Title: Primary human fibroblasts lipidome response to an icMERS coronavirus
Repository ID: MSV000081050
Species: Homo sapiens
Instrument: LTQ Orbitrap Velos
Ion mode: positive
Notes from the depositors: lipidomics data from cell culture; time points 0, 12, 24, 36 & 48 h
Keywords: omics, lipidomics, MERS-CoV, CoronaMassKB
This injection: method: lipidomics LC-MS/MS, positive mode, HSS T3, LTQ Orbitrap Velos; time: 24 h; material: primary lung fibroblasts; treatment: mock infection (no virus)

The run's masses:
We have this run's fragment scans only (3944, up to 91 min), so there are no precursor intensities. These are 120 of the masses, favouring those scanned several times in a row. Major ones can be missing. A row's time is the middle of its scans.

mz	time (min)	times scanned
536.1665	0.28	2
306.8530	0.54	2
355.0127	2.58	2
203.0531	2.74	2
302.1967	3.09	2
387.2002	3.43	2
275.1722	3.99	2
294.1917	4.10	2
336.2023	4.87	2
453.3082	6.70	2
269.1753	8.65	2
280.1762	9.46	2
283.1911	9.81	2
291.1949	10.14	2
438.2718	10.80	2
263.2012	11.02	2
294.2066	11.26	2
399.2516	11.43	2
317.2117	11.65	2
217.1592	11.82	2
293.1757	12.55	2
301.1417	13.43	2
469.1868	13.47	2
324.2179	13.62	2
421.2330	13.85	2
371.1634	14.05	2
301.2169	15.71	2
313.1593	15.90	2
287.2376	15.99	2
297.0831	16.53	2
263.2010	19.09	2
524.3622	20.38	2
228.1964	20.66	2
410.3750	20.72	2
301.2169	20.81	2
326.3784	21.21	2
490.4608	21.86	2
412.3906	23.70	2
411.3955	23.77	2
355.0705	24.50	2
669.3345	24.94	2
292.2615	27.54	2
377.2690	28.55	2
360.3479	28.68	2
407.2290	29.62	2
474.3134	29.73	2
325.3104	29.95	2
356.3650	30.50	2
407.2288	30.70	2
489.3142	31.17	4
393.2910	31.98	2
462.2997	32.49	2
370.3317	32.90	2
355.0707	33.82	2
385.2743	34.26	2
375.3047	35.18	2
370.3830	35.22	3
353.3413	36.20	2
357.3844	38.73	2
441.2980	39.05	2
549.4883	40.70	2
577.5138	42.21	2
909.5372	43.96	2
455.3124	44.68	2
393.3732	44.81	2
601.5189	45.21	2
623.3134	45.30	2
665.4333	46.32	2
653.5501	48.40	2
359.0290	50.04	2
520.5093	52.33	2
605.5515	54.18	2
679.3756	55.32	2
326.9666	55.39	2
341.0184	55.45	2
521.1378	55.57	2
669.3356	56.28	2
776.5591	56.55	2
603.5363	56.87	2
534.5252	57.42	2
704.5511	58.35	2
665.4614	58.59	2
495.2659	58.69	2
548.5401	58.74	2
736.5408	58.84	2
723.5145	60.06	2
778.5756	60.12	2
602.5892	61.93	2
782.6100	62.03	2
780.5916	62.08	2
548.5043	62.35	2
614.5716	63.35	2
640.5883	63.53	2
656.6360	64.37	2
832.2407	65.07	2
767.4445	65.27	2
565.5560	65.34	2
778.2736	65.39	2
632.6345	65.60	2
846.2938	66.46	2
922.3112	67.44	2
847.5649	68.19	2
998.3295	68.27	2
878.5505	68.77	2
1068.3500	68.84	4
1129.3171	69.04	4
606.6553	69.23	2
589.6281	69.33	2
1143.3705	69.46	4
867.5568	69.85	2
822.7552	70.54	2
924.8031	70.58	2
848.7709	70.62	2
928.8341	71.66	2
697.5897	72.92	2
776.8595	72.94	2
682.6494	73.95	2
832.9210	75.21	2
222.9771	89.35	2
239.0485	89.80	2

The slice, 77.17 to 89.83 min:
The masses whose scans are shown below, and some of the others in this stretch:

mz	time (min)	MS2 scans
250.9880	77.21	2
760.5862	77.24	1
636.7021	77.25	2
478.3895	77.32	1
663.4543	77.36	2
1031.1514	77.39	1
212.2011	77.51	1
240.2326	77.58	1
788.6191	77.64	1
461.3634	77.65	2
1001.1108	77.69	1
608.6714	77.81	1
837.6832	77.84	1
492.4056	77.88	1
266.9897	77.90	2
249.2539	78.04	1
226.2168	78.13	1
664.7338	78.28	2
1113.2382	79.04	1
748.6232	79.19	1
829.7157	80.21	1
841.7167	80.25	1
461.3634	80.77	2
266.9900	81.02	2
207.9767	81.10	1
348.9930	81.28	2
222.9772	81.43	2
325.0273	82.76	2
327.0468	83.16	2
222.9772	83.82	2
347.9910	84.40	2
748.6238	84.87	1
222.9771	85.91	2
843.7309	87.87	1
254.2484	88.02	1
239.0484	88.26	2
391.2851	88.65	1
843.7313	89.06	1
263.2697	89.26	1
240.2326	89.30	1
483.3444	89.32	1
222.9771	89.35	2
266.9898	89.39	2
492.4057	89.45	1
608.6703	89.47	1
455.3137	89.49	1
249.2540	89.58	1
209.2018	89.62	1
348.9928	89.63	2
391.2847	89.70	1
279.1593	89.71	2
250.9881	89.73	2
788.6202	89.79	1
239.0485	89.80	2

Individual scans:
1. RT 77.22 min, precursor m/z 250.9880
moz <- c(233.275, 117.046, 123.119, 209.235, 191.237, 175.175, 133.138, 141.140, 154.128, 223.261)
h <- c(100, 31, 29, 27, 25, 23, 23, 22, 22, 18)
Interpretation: Likely inorganic or metal-containing ion. A better scan would help confirm this.

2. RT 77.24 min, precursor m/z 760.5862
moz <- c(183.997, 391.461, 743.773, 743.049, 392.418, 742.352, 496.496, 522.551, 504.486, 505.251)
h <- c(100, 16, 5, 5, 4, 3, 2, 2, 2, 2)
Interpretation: Tentative composition C42H83NO8P+. A better scan would help confirm this. Some main peaks are unassigned, so the spectrum may be mixed.

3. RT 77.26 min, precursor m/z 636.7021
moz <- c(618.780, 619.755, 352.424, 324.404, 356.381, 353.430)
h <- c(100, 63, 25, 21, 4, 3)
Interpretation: Likely inorganic or metal-containing ion.

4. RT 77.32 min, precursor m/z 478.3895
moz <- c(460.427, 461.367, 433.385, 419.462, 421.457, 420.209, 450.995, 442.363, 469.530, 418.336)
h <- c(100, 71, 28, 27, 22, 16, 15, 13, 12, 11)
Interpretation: Tentative composition C29H52NO4+. Some main peaks are unassigned, so the spectrum may be mixed.

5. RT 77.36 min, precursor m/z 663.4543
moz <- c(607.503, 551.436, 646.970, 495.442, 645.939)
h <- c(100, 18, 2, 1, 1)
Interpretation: Composition C42H64O4P+; not identified further. A better scan would help confirm this. Some main peaks are unassigned, so the spectrum may be mixed.

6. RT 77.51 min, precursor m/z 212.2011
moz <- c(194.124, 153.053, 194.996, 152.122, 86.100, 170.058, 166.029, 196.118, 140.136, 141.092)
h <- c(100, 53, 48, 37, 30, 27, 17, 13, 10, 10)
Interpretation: Tentative composition C13H26NO+. A better scan would help confirm this. Some main peaks are unassigned, so the spectrum may be mixed.

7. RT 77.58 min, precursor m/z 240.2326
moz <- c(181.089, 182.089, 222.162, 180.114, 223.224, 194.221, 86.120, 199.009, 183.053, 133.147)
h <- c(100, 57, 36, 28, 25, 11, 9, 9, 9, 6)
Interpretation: Composition C15H30NO+; not identified further. A better scan would help confirm this. Some main peaks are unassigned, so the spectrum may be mixed.

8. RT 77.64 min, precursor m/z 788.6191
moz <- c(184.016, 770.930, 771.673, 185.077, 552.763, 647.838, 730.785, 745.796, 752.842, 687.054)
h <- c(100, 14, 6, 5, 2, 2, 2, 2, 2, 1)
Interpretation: A weak lead: PC 36:1, C44H86NO8P, [M+H]+. A better scan would help confirm this.
Peaks:
m/z 184.016 C7H7NO3P+

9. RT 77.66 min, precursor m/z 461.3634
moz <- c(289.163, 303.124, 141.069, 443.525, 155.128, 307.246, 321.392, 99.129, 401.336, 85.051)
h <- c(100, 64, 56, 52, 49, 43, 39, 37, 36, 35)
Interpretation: Tentative composition C29H49O4+. A better scan would help confirm this. Some main peaks are unassigned, so the spectrum may be mixed.

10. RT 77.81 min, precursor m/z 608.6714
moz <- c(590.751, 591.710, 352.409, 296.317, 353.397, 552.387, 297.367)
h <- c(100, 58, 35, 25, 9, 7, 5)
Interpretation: Likely inorganic or metal-containing ion.

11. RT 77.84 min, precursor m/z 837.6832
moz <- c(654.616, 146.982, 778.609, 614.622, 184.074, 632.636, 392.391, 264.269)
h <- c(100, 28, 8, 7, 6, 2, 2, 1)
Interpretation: Likely the lipid SM 42:1;O2 (C47H95N2O6P, [M+Na]+).
Peaks:
m/z 146.982 C2H5NaO4P+
m/z 654.616 C42H81NNaO2+
m/z 778.609 C44H86NNaO6P+

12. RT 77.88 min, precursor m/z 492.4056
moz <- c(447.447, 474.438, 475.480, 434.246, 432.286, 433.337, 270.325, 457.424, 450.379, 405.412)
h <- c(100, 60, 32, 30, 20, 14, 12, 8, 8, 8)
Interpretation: Tentative composition C30H54NO4+. A better scan would help confirm this. Some main peaks are unassigned, so the spectrum may be mixed.

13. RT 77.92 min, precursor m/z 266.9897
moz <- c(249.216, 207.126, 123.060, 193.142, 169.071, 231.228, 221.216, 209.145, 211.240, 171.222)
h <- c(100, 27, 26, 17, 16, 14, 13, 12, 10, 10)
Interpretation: Likely inorganic or metal-containing ion. A better scan would help confirm this.

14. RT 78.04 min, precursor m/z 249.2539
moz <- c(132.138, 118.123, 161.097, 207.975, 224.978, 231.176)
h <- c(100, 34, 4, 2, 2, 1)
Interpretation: Low-mass fragments fit 132.138 C7H18NO+, 118.123 C6H16NO+. Formula: undetermined. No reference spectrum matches.

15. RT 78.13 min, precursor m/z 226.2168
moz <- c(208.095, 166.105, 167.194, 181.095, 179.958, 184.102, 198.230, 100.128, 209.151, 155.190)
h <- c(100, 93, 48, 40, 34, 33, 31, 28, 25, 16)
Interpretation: Tentative composition C14H28NO+. This ion alone may not settle the call. Some main peaks are unassigned, so the spectrum may be mixed.

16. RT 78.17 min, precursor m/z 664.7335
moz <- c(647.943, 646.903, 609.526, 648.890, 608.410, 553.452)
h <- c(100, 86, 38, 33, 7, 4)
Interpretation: Likely inorganic or metal-containing ion.

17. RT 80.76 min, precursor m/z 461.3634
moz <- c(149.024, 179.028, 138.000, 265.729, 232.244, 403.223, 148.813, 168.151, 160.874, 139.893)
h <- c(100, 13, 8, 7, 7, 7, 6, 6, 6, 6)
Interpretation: C29H49O4+; most likely C29H48O4 as [M+H]+. No structure assigned.
Peaks:
m/z 149.024 C8H5O3+
Chance of each structure for C29H48O4 [M+H]+:
1-O-decyl 2-O-undecyl benzene-1,2-dicarboxylate, CCCCCCCCCCCOC(=O)c1ccccc1C(=O)OCCCCCCCCCC 0.10
2-henicosoxycarbonylbenzoic acid, CCCCCCCCCCCCCCCCCCCCCOC(=O)c1ccccc1C(=O)O 0.10
1-O-butyl 2-O-heptadecyl benzene-1,2-dicarboxylate, CCCCCCCCCCCCCCCCCOC(=O)c1ccccc1C(=O)OCCCC 0.04
none of these 0.76

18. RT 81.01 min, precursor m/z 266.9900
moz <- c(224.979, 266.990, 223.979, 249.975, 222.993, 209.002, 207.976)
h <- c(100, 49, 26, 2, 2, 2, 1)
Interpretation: Likely inorganic or metal-containing ion.

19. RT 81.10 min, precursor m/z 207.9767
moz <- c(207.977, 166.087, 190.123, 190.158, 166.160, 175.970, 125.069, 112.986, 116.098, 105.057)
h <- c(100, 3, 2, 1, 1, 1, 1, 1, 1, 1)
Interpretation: Formula: undetermined. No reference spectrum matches.

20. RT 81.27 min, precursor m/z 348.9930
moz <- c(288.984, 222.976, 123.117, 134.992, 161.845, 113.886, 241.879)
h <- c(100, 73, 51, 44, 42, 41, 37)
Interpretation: Likely inorganic or metal-containing ion.

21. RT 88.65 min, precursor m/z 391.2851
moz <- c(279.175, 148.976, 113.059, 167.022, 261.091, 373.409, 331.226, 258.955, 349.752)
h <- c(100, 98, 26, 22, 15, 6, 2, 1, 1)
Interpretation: Tentative composition C24H39O4+. Some main peaks are unassigned, so the spectrum may be mixed.

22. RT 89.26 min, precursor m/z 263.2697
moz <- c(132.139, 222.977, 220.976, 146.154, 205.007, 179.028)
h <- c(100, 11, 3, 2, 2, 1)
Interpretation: Tentative composition C14H35N2O2+.
Peaks:
m/z 132.139 C7H18NO+

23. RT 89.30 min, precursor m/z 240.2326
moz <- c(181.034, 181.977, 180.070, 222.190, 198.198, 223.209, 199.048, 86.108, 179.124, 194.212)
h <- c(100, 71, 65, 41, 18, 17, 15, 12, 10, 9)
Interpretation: Tentative composition C15H30NO+. Some main peaks are unassigned, so the spectrum may be mixed.

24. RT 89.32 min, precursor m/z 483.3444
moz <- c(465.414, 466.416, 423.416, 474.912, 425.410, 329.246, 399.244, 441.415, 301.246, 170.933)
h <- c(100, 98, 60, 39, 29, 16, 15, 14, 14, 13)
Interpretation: Tentative composition C29H48NaO4+. This ion alone may not settle the call. Some main peaks are unassigned, so the spectrum may be mixed.

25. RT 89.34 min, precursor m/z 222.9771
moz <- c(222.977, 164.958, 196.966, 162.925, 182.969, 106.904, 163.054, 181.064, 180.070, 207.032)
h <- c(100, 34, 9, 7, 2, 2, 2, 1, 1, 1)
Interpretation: Likely inorganic or metal-containing ion.

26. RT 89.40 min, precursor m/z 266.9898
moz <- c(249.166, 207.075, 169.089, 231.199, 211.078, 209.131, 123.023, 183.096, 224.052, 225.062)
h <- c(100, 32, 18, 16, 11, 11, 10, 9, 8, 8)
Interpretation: Likely inorganic or metal-containing ion. A better scan would help confirm this.

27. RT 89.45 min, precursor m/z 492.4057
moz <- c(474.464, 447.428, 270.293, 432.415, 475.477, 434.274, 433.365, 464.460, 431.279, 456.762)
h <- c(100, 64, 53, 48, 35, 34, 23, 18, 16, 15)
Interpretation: Tentative composition C30H54NO4+. Some main peaks are unassigned, so the spectrum may be mixed.

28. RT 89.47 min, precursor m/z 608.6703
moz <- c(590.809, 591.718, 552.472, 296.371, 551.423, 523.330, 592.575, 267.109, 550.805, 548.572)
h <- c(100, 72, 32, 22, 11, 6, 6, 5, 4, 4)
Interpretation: Likely inorganic or metal-containing ion. A better scan would help confirm this.

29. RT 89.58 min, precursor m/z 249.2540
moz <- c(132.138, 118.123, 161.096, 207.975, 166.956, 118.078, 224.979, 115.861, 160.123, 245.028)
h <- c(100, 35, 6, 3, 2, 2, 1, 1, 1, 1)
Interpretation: Low-mass fragments fit 132.138 C7H18NO+, 118.123 C6H16NO+. Formula: undetermined. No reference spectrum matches.

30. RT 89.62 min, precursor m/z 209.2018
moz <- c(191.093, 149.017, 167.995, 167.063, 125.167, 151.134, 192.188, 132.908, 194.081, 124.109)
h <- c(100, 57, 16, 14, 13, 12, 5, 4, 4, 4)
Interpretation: Composition C13H25N2+; not identified further. A better scan would help confirm this. Some main peaks are unassigned, so the spectrum may be mixed.

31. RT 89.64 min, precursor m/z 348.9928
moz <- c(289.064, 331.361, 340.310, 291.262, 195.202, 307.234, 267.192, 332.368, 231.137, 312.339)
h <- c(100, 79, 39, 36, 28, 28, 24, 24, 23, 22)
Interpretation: Formula: undetermined. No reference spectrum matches.

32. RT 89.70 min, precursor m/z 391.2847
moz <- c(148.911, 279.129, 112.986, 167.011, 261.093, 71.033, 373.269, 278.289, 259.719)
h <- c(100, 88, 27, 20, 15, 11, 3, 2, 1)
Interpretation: C24H39O4+; most likely C24H38O4 as [M+H]+. No structure assigned. Some main peaks are unassigned, so the spectrum may be mixed.

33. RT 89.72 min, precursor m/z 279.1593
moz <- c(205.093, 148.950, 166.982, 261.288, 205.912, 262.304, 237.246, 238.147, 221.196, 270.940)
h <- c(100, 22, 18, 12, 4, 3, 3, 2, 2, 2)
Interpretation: Composition C16H23O4+; not identified further. A better scan would help confirm this. Some main peaks are unassigned, so the spectrum may be mixed.

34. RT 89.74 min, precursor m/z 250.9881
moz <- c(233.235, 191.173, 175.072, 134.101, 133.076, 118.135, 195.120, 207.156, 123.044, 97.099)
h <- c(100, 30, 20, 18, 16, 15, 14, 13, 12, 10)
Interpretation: Likely inorganic or metal-containing ion. A better scan would help confirm this.

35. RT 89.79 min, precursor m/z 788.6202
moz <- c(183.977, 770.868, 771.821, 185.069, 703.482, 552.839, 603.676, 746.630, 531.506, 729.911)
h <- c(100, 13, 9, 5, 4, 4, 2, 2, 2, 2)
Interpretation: Tentative composition C44H87NO8P+. A better scan would help confirm this.

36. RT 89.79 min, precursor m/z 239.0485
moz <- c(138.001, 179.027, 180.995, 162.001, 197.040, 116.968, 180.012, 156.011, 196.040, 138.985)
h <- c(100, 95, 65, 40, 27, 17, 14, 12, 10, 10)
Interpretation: Precursor loses C2H4O2 to 179.027. Formula candidates: C10H11N2O3S+ 0.80. If right, neutral C10H10N2O3S, [M+H]+. Assuming C10H11N2O3S+: assigned ions: 180.995 C8H5O3S+, 180.012 C8H6NO2S+, 179.027 C8H7N2OS+, 156.011 C6H6NO2S+, 138.001 C6H4NOS+. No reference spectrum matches.

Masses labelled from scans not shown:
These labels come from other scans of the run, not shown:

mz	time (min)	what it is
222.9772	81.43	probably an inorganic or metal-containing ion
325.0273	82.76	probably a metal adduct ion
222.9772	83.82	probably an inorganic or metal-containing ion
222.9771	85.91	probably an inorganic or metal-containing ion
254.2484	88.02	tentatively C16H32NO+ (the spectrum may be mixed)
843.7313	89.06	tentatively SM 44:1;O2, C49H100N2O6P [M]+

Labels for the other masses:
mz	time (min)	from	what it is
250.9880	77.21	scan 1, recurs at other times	probably an inorganic or metal-containing ion (perhaps background, or a peak's tail)
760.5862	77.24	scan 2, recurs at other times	tentatively C42H83NO8P+ (the spectrum may be mixed) (perhaps background, or a peak's tail)
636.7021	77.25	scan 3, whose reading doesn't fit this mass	not assigned
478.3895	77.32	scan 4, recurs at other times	tentatively C29H52NO4+ (the spectrum may be mixed) (perhaps background, or a peak's tail)
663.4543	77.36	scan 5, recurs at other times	probably C42H64O4P+ (the spectrum may be mixed) (perhaps background, or a peak's tail)
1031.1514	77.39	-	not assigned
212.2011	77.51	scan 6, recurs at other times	tentatively C13H26NO+ (the spectrum may be mixed) (perhaps background, or a peak's tail)
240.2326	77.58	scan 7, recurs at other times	probably C15H30NO+ (the spectrum may be mixed) (perhaps background, or a peak's tail)
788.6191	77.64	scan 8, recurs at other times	tentatively PC 36:1, C44H86NO8P [M+H]+ (perhaps background, or a peak's tail)
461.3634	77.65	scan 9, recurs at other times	tentatively C29H49O4+ (the spectrum may be mixed) (perhaps background, or a peak's tail)
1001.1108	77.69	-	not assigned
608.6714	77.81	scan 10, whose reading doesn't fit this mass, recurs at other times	not assigned (perhaps background, or a peak's tail)
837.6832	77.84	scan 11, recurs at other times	likely SM 42:1;O2, C47H95N2O6P [M+Na]+ (perhaps background, or a peak's tail)
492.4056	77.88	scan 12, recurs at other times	tentatively C30H54NO4+ (the spectrum may be mixed) (perhaps background, or a peak's tail)
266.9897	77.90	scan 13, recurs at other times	probably an inorganic or metal-containing ion (perhaps background, or a peak's tail)
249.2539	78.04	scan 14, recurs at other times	not assigned (perhaps background, or a peak's tail)
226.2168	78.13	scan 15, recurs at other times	tentatively C14H28NO+ (the spectrum may be mixed) (perhaps background, or a peak's tail)
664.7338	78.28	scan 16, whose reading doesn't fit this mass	not assigned
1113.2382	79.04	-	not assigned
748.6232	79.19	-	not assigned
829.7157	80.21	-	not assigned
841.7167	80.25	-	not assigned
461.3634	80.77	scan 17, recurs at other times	probably C29H48O4 [M+H]+ (perhaps background, or a peak's tail)
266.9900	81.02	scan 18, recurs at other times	probably an inorganic or metal-containing ion (perhaps background, or a peak's tail)
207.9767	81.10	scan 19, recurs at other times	not assigned (perhaps background, or a peak's tail)
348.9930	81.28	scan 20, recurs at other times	probably an inorganic or metal-containing ion (perhaps background, or a peak's tail)
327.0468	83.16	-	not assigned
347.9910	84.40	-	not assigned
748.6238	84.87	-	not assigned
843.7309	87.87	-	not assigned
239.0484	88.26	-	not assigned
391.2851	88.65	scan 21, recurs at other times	tentatively C24H39O4+ (the spectrum may be mixed) (perhaps background, or a peak's tail)
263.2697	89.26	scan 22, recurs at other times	tentatively C14H35N2O2+ (perhaps background, or a peak's tail)
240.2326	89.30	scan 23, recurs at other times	tentatively C15H30NO+ (the spectrum may be mixed) (perhaps background, or a peak's tail)
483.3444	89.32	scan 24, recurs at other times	tentatively C29H48NaO4+ (the spectrum may be mixed) (perhaps background, or a peak's tail)
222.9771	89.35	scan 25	probably an inorganic or metal-containing ion
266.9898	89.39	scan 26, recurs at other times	probably an inorganic or metal-containing ion (perhaps background, or a peak's tail)
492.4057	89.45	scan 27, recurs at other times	tentatively C30H54NO4+ (the spectrum may be mixed) (perhaps background, or a peak's tail)
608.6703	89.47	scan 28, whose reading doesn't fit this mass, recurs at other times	not assigned (perhaps background, or a peak's tail)
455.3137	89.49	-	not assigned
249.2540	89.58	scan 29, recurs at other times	not assigned (perhaps background, or a peak's tail)
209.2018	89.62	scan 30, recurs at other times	probably C13H25N2+ (the spectrum may be mixed) (perhaps background, or a peak's tail)
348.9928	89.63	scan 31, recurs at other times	not assigned (perhaps background, or a peak's tail)
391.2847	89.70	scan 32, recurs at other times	probably C24H38O4 [M+H]+ (the spectrum may be mixed) (perhaps background, or a peak's tail)
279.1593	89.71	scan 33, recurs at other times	probably C16H23O4+ (the spectrum may be mixed) (perhaps background, or a peak's tail)
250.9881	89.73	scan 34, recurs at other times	probably an inorganic or metal-containing ion (perhaps background, or a peak's tail)
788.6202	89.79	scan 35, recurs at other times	tentatively C44H87NO8P+ (perhaps background, or a peak's tail)
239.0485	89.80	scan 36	not assigned